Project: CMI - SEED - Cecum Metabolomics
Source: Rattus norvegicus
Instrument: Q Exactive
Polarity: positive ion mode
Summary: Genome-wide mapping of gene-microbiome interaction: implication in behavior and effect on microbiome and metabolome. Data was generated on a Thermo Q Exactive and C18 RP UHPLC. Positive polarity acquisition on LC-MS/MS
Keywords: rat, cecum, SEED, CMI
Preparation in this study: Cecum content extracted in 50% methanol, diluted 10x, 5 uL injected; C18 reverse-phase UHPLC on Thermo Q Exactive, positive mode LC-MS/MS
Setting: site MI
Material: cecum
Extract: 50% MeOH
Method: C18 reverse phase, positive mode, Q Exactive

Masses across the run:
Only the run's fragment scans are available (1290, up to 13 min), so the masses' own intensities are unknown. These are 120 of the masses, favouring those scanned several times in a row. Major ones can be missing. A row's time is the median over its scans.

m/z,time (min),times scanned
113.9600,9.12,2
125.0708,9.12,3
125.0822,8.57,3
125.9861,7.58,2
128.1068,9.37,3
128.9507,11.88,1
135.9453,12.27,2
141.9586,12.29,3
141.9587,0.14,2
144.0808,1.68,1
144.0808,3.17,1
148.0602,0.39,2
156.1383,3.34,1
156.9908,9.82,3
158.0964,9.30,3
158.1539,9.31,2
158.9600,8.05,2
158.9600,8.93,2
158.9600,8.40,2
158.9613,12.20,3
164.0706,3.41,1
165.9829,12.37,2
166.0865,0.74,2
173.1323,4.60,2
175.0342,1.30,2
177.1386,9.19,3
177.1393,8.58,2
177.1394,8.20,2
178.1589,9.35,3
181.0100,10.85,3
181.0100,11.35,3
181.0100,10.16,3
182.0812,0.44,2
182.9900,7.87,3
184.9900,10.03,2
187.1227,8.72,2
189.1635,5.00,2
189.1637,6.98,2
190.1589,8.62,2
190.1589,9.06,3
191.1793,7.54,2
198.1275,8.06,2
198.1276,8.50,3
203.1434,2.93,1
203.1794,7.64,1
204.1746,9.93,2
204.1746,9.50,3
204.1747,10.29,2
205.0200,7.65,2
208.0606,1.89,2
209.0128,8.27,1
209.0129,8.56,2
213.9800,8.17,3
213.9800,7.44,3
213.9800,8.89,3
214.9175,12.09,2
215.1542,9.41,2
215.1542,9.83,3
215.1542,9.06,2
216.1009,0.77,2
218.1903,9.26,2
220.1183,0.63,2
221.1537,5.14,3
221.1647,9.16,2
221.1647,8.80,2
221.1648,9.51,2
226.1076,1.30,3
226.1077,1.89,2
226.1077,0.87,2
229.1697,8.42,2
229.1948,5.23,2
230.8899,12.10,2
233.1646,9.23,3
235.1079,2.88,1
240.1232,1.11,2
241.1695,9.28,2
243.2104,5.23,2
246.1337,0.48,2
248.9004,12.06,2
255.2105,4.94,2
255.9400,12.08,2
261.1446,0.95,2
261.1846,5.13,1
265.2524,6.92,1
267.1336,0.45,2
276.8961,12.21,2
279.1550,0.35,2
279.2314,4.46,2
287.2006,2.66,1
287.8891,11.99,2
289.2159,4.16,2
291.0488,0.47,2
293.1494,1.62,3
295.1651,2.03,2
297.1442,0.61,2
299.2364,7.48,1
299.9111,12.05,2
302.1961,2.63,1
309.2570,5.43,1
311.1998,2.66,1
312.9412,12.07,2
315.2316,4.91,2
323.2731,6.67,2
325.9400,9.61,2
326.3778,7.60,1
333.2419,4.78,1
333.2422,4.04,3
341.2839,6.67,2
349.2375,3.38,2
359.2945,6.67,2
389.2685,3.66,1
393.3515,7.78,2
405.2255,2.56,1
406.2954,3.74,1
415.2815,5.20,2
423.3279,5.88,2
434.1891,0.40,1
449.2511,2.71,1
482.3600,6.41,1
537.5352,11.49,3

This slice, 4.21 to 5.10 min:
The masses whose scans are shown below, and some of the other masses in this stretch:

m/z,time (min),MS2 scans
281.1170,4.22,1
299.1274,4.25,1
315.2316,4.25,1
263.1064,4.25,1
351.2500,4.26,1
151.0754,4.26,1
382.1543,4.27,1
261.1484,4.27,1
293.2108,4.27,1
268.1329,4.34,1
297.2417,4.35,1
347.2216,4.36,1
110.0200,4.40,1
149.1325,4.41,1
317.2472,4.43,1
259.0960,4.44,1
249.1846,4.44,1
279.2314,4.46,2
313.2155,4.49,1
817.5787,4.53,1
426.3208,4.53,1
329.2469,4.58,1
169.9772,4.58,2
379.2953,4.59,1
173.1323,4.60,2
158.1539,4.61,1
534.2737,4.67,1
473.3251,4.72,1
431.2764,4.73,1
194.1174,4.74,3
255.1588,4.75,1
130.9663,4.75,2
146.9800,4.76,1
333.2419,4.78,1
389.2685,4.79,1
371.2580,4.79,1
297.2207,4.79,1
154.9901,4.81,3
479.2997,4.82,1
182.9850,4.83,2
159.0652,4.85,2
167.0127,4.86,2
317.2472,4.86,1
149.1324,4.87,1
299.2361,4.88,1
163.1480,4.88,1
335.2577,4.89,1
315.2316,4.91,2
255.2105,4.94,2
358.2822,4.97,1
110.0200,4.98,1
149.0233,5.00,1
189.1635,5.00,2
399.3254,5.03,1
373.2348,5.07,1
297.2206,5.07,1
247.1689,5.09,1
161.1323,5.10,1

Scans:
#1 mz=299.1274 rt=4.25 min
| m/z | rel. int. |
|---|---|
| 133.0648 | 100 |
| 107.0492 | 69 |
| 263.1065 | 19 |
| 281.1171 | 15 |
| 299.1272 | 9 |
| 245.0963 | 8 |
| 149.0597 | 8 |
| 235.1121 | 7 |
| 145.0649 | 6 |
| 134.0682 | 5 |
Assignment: Level 2: Enterolactone | C18H18O4 | [M+H]+ | c1(O)cccc(CC2C(=O)OCC2Cc2cccc(O)c2)c1. (Lignans, neolignans and related compounds / Furanoid lignans).
Peak formulas, by exact mass: m/z 107.0492 C7H7O+ (piece *Cc1cccc(O)c1); m/z 133.0648 C9H9O+; m/z 145.0649 C10H9O+; m/z 149.0597 C9H9O2+; m/z 235.1121 C17H15O+ (CH2O2 + H2O lost); m/z 245.0963 C18H13O+ (3 H2O lost); m/z 263.1065 C18H15O2+ (2 H2O lost); m/z 281.1171 C18H17O3+ (H2O lost); m/z 299.1272 precursor

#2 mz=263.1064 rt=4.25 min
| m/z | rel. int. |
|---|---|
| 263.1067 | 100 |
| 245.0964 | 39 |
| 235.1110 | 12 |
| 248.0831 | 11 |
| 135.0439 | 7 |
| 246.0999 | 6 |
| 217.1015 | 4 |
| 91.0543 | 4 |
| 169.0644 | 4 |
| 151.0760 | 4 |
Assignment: Comes out with scan 1, and together they fit one molecule, C18H18O4, as [M+H]+ there and [M+H-2H2O]+ here. The ion is then C18H15O2+.
Peak formulas, by exact mass: m/z 91.0543 C7H7+; m/z 135.0439 C8H7O2+; m/z 169.0644 C12H9O+ (C6H6O lost); m/z 217.1015 C17H13+ (CH2O2 lost); m/z 235.1110 C17H15O+ (CO lost); m/z 245.0964 C18H13O+ (H2O lost); m/z 248.0831 C17H12O2+•; m/z 263.1067 precursor

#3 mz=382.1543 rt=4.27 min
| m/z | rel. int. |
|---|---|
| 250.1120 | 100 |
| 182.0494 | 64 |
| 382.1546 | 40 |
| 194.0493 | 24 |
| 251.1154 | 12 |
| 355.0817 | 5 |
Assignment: [M+H]+ of C16H23N5O4S, probably CSc1nc(NCC=C(C)C)c2ncn(C3OC(CO)C(O)C3O)c2n1. (p = 0.74). Likely class: Purine nucleosides.
Possible structures for C16H23N5O4S [M+H]+ (probability): CSc1nc(NCC=C(C)C)c2ncn(C3OC(CO)C(O)C3O)c2n1 0.74; not listed 0.26
Peak formulas, by exact mass: m/z 182.0494 C6H8N5S+; m/z 194.0493 C7H8N5S+; m/z 250.1120 C11H16N5S+ (piece *n1cnc2c(NCC=C(C)C)nc(SC)nc21); m/z 382.1546 precursor

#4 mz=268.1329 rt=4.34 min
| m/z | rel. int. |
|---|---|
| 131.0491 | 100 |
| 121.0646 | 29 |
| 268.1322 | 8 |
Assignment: Ion formula C17H18NO2+; adduct and structure open. (p = 0.95). Likely class: Cinnamic acids and derivatives.
Peak formulas, by exact mass: m/z 121.0646 C8H9O+; m/z 131.0491 C9H7O+; m/z 268.1322 precursor

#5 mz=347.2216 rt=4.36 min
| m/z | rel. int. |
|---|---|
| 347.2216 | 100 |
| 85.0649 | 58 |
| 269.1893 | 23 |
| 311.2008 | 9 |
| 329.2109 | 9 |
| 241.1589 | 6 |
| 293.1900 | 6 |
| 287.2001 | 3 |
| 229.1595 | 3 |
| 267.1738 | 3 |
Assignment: Likely formula C21H30O4 ([M+H]+, ion C21H31O4+). (p = 0.98). Likely class: Steroids and steroid derivatives.
Possible structures for C21H30O4 [M+H]+ (probability): CC(=O)C1CCC2C3=CC(=O)C4CC(O)CCC4(C)C3C(O)CC12C 0.11; CC(=O)C1CCC2C3=CC(=O)C4CC(O)C(O)CC4(C)C3CCC12C 0.06; CC(=O)C1CCC2C3C(=O)C=C4CC(O)CCC4(C)C3C(O)CC12C 0.05; CC(=O)C1CCC2C3CC(O)C4=CC(=O)CC(O)C4(C)C3CCC12C 0.04; not listed 0.74
Peak formulas, by exact mass: m/z 85.0649 C5H9O+; m/z 229.1595 C16H21O+; m/z 241.1589 C17H21O+; m/z 267.1738 C19H23O+; m/z 269.1893 C19H25O+ (C2H6O3 lost); m/z 287.2001 C19H27O2+ (C2H4O2 lost); m/z 293.1900 C21H25O+ (3 H2O lost); m/z 311.2008 C21H27O2+ (2 H2O lost); m/z 329.2109 C21H29O3+ (H2O lost); m/z 347.2216 precursor

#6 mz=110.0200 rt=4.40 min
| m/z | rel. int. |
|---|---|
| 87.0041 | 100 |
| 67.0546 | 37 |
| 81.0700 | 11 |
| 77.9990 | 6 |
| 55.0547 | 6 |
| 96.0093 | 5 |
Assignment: Unassigned.

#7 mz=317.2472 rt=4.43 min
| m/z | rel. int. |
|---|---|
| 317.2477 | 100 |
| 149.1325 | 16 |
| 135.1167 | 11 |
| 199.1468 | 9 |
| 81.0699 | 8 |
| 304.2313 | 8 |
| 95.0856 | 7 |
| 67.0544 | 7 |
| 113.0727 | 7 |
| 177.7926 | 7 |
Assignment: Ion formula C21H33O2+; adduct and structure open. (p = 0.92).
Possible structures for C21H32O2 [M+H]+ (probability): CC(=O)C(=O)C12CCCC1C1CCC3CCCCC3(C)C1CC2 0.22; 3-Ethynyl-5alpha-androstane-3beta,17beta-diol, C#CC1(O)CCC2(C)C(CCC3C4CCC(O)C4(C)CCC32)C1 0.09; CC(=O)OC1=CCCC2(C)C1CCC1C3CCCC3(C)CCC12 0.09; CC12CCCCC1CCC1C2CCC2(C)C(C(=O)C=O)CCC12 0.07; not listed 0.53
Peak formulas, by exact mass: m/z 67.0544 C5H7+; m/z 81.0699 C6H9+; m/z 95.0856 C7H11+; m/z 135.1167 C10H15+; m/z 149.1325 C11H17+; m/z 317.2477 precursor

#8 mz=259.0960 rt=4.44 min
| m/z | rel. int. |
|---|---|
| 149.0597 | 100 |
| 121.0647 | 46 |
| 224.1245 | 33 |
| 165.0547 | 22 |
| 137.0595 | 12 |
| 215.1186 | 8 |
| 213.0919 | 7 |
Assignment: C15H14O4, seen as [M+H]+; assigned to O-Desmethylangolensin, CC(C(=O)c1ccc(O)cc1O)c1ccc(O)cc1. (p = 0.95). Likely class: Stilbenes.
Possible structures for C15H14O4 [M+H]+ (probability): O-Desmethylangolensin, CC(C(=O)c1ccc(O)cc1O)c1ccc(O)cc1 0.95; not listed 0.05
Peak formulas, by exact mass: m/z 121.0647 C8H9O+ (piece *C(C)c1ccc(O)cc1); m/z 137.0595 C8H9O2+; m/z 149.0597 C9H9O2+ (piece *C(=O)C(C)c1ccc(O)cc1); m/z 165.0547 C9H9O3+ (piece *C(C)C(=O)c1ccc(O)cc1O); m/z 213.0919 C14H13O2+ (CH2O2 lost)

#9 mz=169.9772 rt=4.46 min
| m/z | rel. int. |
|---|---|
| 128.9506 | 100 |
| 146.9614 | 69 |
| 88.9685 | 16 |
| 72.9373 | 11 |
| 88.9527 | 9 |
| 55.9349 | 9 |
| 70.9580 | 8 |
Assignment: Likely inorganic or metal-containing ion. (p = 0.80)

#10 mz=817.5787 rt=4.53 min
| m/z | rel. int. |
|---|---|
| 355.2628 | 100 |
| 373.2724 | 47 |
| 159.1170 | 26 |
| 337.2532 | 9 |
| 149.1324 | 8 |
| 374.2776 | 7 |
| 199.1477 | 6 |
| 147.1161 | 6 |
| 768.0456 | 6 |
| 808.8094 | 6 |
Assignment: Best ion formula, uncertain: C48H81O10+. (p = 0.80). Likely class: Steroids and steroid derivatives.
Peak formulas, by exact mass: m/z 147.1161 C11H15+; m/z 149.1324 C11H17+; m/z 159.1170 C12H15+; m/z 199.1477 C15H19+; m/z 337.2532 C24H33O+; m/z 355.2628 C24H35O2+; m/z 373.2724 C24H37O3+

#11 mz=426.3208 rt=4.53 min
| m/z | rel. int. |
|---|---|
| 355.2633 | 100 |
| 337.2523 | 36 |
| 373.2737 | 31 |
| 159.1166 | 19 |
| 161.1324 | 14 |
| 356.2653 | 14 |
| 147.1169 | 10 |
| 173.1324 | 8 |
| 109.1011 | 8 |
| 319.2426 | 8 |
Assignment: [M+NH4]+ of C24H40O5, probably Muricholic acid, CC(CCC(=O)O)C1CCC2C3C(O)C(O)C4CC(O)CCC4(C)C3CCC12C. (p = 0.73).
Possible structures for C24H40O5 [M+NH4]+ (probability): Muricholic acid, CC(CCC(=O)O)C1CCC2C3C(O)C(O)C4CC(O)CCC4(C)C3CCC12C 0.73; CC(CCC(=O)O)C1CCC2C3C(O)CC4CC(O)CCC4(C)C3C(O)CC12C 0.05; not listed 0.22
Peak formulas, by exact mass: m/z 109.1011 C8H13+; m/z 147.1169 C11H15+; m/z 159.1166 C12H15+; m/z 161.1324 C12H17+; m/z 173.1324 C13H17+; m/z 337.2523 C24H33O+; m/z 355.2633 C24H35O2+; m/z 373.2737 C24H37O3+ (2 H2O + NH3 lost)

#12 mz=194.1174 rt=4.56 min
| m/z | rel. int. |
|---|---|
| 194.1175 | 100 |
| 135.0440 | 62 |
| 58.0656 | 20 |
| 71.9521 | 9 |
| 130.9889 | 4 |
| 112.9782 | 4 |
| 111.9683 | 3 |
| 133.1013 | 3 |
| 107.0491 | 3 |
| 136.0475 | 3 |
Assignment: Likely formula C11H16NO2 ([M]+, ion C11H16NO2+). (p = 0.80).
Possible structures for C11H16NO2 [M]+ (probability): (4-carboxyphenyl)methyl-trimethylazanium, C[N+](C)(C)Cc1ccc(C(=O)O)cc1 0.48; (3-carboxyphenyl)methyl-trimethylazanium, C[N+](C)(C)Cc1cccc(C(=O)O)c1 0.03; not listed 0.49
Peak formulas, by exact mass: m/z 58.0656 C3H8N+; m/z 107.0491 C7H7O+ (C4H9NO lost); m/z 133.1013 C10H13+ (CH3NO2 lost); m/z 135.0440 C8H7O2+ (C3H9N lost); m/z 194.1175 precursor

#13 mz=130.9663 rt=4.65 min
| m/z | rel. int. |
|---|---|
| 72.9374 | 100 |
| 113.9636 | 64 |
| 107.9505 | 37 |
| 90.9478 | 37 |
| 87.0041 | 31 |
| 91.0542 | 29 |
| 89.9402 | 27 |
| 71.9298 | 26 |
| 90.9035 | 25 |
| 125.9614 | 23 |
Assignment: Likely inorganic or metal-containing ion. (p = 0.80)

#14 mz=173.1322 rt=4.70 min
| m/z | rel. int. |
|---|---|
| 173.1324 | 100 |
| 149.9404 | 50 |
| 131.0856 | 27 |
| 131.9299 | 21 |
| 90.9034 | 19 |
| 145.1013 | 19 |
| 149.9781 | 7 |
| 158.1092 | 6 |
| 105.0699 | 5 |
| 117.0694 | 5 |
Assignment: Ion formula C13H17+; adduct and structure open.

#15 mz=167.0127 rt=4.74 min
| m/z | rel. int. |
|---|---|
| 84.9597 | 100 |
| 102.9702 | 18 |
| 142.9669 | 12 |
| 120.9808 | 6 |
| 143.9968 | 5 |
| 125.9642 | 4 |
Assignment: Likely inorganic or metal-containing ion. (p = 0.80)

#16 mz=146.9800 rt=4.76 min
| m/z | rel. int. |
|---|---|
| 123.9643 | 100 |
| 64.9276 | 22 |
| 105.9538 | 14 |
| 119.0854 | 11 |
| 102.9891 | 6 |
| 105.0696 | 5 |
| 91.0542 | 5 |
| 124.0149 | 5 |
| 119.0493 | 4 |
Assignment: Likely inorganic or metal-containing ion. A better scan would help confirm this. (p = 0.78)

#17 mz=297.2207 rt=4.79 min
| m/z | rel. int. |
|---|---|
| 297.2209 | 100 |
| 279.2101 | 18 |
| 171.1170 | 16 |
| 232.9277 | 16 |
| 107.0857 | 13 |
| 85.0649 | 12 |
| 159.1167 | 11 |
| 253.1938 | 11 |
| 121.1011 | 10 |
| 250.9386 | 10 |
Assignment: Best ion formula, uncertain: C21H29O+. (p = 0.65).
Possible structures for C21H30O2 [M+H-H2O]+ (probability): 7-Dehydropregnenolone, CC(=O)C1CCC2C3=CC=C4CC(O)CCC4(C)C3CCC12C 0.05; CC(=O)C1CCC2C3=CC=C4CCCCC4(C)C3C(O)CC12C 0.05; not listed 0.90
Peak formulas, by exact mass: m/z 85.0649 C5H9O+; m/z 107.0857 C8H11+; m/z 121.1011 C9H13+; m/z 159.1167 C12H15+; m/z 171.1170 C13H15+; m/z 279.2101 C21H27+ (H2O lost); m/z 297.2209 precursor

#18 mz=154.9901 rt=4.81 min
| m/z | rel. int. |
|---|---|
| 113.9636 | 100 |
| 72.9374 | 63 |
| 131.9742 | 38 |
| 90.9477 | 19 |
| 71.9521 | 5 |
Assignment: Likely inorganic or metal-containing ion. (p = 0.80)

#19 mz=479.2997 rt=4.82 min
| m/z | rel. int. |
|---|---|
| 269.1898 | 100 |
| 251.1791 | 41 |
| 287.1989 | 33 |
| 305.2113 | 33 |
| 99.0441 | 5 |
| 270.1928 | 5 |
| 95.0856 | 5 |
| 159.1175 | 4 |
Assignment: Likely formula C27H42O7 ([M+H]+, ion C27H43O7+). (p = 0.98). Likely class: Steroids and steroid derivatives.
Peak formulas, by exact mass: m/z 95.0856 C7H11+; m/z 99.0441 C5H7O2+; m/z 159.1175 C12H15+; m/z 251.1791 C19H23+; m/z 269.1898 C19H25O+; m/z 305.2113 C19H29O3+

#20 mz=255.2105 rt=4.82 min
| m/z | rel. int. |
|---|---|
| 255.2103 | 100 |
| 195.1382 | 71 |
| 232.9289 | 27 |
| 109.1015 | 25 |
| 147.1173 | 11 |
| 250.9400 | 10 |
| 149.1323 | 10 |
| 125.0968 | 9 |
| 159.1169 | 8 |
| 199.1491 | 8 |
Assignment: Ion formula C19H27+; adduct and structure open. A better scan would help confirm this.

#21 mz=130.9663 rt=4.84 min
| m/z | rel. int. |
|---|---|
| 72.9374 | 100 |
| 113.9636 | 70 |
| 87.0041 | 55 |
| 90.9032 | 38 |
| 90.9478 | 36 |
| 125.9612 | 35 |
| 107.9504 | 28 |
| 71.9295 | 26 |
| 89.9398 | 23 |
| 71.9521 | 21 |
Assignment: Likely inorganic or metal-containing ion. (p = 0.80)

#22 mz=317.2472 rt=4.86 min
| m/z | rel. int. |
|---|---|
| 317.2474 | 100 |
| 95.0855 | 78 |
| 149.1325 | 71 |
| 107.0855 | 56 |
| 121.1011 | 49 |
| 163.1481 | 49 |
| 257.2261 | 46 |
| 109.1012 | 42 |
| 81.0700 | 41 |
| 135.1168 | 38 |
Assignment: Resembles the [M+H-2H2O]+ spectrum of a known compound (CC(CC(=O)O)C1CCC2C3CC(O)C4CC(O)CCC4(C)C3CCC12C, m/z 343.2632); the precursor differs by -C2H2. Ion formula C21H33O2+. The link is tentative.
Peak formulas, by exact mass: m/z 81.0700 C6H9+; m/z 95.0855 C7H11+; m/z 107.0855 C8H11+; m/z 109.1012 C8H13+; m/z 121.1011 C9H13+; m/z 135.1168 C10H15+; m/z 149.1325 C11H17+; m/z 163.1481 C12H19+; m/z 257.2261 C19H29+ (C2H4O2 lost); m/z 317.2474 precursor

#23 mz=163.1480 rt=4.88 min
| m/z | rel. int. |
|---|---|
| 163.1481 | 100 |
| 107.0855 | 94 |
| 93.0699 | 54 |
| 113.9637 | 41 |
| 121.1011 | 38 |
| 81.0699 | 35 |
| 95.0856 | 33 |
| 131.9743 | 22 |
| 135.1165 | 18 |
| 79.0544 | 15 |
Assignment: Ion formula C12H19+; adduct and structure open. (p = 0.99).
Peak formulas, by exact mass: m/z 79.0544 C6H7+ (C6H12 lost); m/z 81.0699 C6H9+ (C6H10 lost); m/z 93.0699 C7H9+ (C5H10 lost); m/z 95.0856 C7H11+ (C5H8 lost); m/z 107.0855 C8H11+ (C4H8 lost); m/z 121.1011 C9H13+ (C3H6 lost); m/z 135.1165 C10H15+ (C2H4 lost); m/z 163.1481 precursor

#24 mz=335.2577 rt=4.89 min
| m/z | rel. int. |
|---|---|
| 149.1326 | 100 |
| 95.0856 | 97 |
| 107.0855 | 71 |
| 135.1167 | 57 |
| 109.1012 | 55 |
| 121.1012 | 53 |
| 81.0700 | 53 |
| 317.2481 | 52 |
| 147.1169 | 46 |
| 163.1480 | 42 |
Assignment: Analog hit: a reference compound | CC(CC(=O)O)C1CCC2C3CC(O)C4CC(O)CCC4(C)C3CCC12C | [M+H-H2O]+ | delta -26.0157 | -C2H2. That gives C21H35O3+. Treat the relationship as a lead only.
Peak formulas, by exact mass: m/z 81.0700 C6H9+; m/z 95.0856 C7H11+; m/z 107.0855 C8H11+; m/z 109.1012 C8H13+; m/z 121.1012 C9H13+; m/z 135.1167 C10H15+; m/z 147.1169 C11H15+; m/z 149.1326 C11H17+; m/z 163.1480 C12H19+; m/z 317.2481 C21H33O2+ (H2O lost)

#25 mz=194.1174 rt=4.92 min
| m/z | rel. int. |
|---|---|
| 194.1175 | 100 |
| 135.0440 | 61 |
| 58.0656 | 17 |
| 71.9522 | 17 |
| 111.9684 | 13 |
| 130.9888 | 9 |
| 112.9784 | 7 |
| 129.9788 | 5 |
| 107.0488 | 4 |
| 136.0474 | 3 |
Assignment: Likely formula C11H16NO2 ([M]+, ion C11H16NO2+). (p = 0.81).
Possible structures for C11H16NO2 [M]+ (probability): (4-carboxyphenyl)methyl-trimethylazanium, C[N+](C)(C)Cc1ccc(C(=O)O)cc1 0.48; (3-carboxyphenyl)methyl-trimethylazanium, C[N+](C)(C)Cc1cccc(C(=O)O)c1 0.03; not listed 0.49
Peak formulas, by exact mass: m/z 58.0656 C3H8N+; m/z 107.0488 C7H7O+ (C4H9NO lost); m/z 135.0440 C8H7O2+ (C3H9N lost); m/z 194.1175 precursor

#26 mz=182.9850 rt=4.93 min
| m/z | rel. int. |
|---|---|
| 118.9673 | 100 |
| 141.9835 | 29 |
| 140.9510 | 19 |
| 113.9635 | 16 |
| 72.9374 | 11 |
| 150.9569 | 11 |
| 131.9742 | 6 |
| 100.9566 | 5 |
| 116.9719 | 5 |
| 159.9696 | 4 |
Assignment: Likely inorganic or metal-containing ion. (p = 0.80)

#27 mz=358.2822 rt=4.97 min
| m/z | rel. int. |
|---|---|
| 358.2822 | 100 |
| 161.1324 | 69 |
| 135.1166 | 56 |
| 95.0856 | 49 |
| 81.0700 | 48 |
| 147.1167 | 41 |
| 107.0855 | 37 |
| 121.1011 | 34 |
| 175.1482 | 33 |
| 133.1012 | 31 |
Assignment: [M+H-2H2O]+ of C24H40O4; a weak lead is ChenoDeoxyCholic acid, CC(CCC(=O)O)C1CCC2C3C(O)CC4CC(O)CCC4(C)C3CCC12C or something close to it. The selected precursor is its M+1 isotope peak. (p = 0.59)

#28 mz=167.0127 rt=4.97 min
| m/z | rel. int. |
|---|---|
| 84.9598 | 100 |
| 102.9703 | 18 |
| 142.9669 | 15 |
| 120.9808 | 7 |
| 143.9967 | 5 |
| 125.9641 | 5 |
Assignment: Likely inorganic or metal-containing ion. (p = 0.80)

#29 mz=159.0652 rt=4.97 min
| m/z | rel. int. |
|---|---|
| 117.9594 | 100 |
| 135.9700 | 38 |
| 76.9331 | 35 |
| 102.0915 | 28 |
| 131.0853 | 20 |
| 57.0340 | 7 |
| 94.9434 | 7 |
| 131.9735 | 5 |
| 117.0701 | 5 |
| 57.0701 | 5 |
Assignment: Likely inorganic or metal-containing ion. A better scan would help confirm this. (p = 0.78)

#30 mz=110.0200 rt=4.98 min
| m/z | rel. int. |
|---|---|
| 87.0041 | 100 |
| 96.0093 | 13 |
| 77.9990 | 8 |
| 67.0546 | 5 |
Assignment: Likely inorganic or metal-containing ion. A better scan would help confirm this. (p = 0.90)

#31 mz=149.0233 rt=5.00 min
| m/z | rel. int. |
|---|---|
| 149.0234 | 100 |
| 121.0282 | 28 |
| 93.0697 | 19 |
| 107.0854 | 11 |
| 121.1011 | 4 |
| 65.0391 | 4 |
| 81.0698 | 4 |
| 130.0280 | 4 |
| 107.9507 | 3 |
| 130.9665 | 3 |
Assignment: Ion formula C8H5O3+; adduct and structure open.

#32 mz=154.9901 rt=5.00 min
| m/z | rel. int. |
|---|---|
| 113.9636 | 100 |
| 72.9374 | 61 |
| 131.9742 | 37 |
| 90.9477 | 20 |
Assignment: Likely inorganic or metal-containing ion. (p = 0.80)

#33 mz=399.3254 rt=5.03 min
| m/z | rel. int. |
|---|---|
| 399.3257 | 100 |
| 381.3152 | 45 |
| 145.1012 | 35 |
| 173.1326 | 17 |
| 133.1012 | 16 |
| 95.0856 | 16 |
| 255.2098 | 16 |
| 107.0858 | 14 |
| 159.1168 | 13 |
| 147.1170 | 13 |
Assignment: Ion formula C27H43O2+; adduct and structure open. (p = 1.00). Likely class: Steroids and steroid derivatives.
Peak formulas, by exact mass: m/z 95.0856 C7H11+; m/z 107.0858 C8H11+; m/z 133.1012 C10H13+; m/z 145.1012 C11H13+; m/z 147.1170 C11H15+; m/z 159.1168 C12H15+; m/z 173.1326 C13H17+; m/z 255.2098 C19H27+; m/z 381.3152 C27H41O+ (H2O lost); m/z 399.3257 precursor

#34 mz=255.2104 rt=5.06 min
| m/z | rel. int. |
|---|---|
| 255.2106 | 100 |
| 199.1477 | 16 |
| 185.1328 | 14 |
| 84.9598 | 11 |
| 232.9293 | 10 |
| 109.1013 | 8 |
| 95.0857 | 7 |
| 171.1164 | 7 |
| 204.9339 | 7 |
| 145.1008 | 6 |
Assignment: Ion formula C19H27+; adduct and structure open. A better scan would help confirm this. (p = 0.97).
Peak formulas, by exact mass: m/z 95.0857 C7H11+; m/z 109.1013 C8H13+; m/z 145.1008 C11H13+; m/z 171.1164 C13H15+ (C6H12 lost); m/z 185.1328 C14H17+ (C5H10 lost); m/z 199.1477 C15H19+ (C4H8 lost); m/z 255.2106 precursor

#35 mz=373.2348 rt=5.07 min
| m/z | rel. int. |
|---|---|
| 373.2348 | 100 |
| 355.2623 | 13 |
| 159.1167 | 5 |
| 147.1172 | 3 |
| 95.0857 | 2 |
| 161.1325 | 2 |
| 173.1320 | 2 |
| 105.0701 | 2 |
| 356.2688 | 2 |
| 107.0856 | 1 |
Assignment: Best ion formula, uncertain: C21H34NaO4+. (p = 0.50).
Possible structures for C21H34O4 [M+Na]+ (probability): Tetrahydrocorticosterone, CC12CC(O)C3C(CCC4CC(O)CCC43C)C1CCC2C(=O)CO 0.38; not listed 0.62
Peak formulas, by exact mass: m/z 95.0857 C7H11+; m/z 105.0701 C8H9+; m/z 107.0856 C8H11+; m/z 147.1172 C11H15+; m/z 159.1167 C12H15+; m/z 161.1325 C12H17+; m/z 173.1320 C13H17+; m/z 373.2348 precursor

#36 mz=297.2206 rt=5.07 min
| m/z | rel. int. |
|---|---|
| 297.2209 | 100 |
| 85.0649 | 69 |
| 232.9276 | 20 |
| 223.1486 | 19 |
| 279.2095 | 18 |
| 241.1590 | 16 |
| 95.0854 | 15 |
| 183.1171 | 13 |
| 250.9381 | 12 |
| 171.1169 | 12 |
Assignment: Ion formula C21H29O+; adduct and structure open. (p = 0.96). Likely class: Steroids and steroid derivatives.
Peak formulas, by exact mass: m/z 85.0649 C5H9O+; m/z 95.0854 C7H11+; m/z 171.1169 C13H15+; m/z 183.1171 C14H15+; m/z 223.1486 C17H19+ (C4H10O lost); m/z 241.1590 C17H21O+ (C4H8 lost); m/z 297.2209 precursor

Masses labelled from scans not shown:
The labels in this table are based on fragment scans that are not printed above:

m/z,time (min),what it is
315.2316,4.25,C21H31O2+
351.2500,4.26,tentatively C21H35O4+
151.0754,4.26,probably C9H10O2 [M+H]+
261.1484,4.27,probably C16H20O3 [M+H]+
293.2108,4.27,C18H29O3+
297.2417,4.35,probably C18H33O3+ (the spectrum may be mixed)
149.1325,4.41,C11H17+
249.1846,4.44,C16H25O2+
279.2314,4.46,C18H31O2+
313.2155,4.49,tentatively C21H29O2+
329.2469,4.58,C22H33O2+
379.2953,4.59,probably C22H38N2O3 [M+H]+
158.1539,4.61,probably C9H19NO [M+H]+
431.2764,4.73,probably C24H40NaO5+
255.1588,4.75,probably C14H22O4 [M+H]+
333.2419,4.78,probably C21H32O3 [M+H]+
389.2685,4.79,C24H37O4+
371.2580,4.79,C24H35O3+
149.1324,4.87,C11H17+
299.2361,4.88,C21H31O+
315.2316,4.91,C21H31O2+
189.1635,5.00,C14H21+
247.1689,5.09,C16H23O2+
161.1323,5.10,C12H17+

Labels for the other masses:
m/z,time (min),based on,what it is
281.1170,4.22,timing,probably [M+H-H2O]+ of the molecule that gives 299.1274 (putatively Enterolactone)
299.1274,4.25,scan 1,"putatively Enterolactone, C18H18O4 [M+H]+"
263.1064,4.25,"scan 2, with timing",probably [M+H-2H2O]+ of the molecule that gives 299.1274 (putatively Enterolactone)
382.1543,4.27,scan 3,"likely CSc1nc(NCC=C(C)C)c2ncn(C3OC(CO)C(O)C3O)c2n1, C16H23N5O4S [M+H]+"
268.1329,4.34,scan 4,C17H18NO2+
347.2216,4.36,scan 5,probably C21H30O4 [M+H]+
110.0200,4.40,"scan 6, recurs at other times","unlabelled (perhaps background, or a peak's tail)"
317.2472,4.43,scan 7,C21H33O2+
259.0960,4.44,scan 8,"O-Desmethylangolensin, C15H14O4 [M+H]+"
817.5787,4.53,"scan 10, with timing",probably [2M+H]+ of the molecule that gives 426.3208 (likely Muricholic acid)
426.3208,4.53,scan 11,"likely Muricholic acid, C24H40O5 [M+NH4]+"
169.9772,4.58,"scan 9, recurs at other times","probably an inorganic or metal-containing ion (perhaps background, or a peak's tail)"
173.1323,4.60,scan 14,probably C13H17+
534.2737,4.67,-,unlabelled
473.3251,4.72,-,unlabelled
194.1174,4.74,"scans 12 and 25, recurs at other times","probably C11H16NO2 [M]+ (perhaps background, or a peak's tail)"
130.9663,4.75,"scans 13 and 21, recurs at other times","probably an inorganic or metal-containing ion (perhaps background, or a peak's tail)"
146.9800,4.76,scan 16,probably an inorganic or metal-containing ion
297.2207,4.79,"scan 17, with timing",probably [M+H-2H2O]+ of the molecule that gives 333.2419 (C21H32O3)
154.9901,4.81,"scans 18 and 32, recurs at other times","probably an inorganic or metal-containing ion (perhaps background, or a peak's tail)"
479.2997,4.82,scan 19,probably C27H42O7 [M+H]+
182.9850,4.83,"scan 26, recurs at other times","probably an inorganic or metal-containing ion (perhaps background, or a peak's tail)"
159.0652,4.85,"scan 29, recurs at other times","probably an inorganic or metal-containing ion (perhaps background, or a peak's tail)"
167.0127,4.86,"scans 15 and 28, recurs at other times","probably an inorganic or metal-containing ion (perhaps background, or a peak's tail)"
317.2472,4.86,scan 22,C21H33O2+
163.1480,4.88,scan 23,C12H19+
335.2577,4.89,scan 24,C21H35O3+
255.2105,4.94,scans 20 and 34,probably C19H27+
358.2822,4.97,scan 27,perhaps an isotope peak of C24H37O2+
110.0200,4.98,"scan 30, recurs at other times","probably an inorganic or metal-containing ion (perhaps background, or a peak's tail)"
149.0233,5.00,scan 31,probably C8H5O3+
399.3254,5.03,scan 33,C27H43O2+
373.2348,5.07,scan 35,tentatively C21H34NaO4+
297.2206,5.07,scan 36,C21H29O+

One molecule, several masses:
- At 4.25 min, 3 masses probably come from one molecule, putatively Enterolactone (C18H18O4): 299.1274 [M+H]+, 281.1170 [M+H-H2O]+ and 263.1064 [M+H-2H2O]+.
- At 4.53 min, 2 masses probably come from one molecule, likely Muricholic acid (C24H40O5): 426.3208 [M+NH4]+ and 817.5787 [2M+H]+.
- At 4.78 min, 2 masses probably come from one molecule, C21H32O3: 333.2419 [M+H]+ and 297.2207 [M+H-2H2O]+.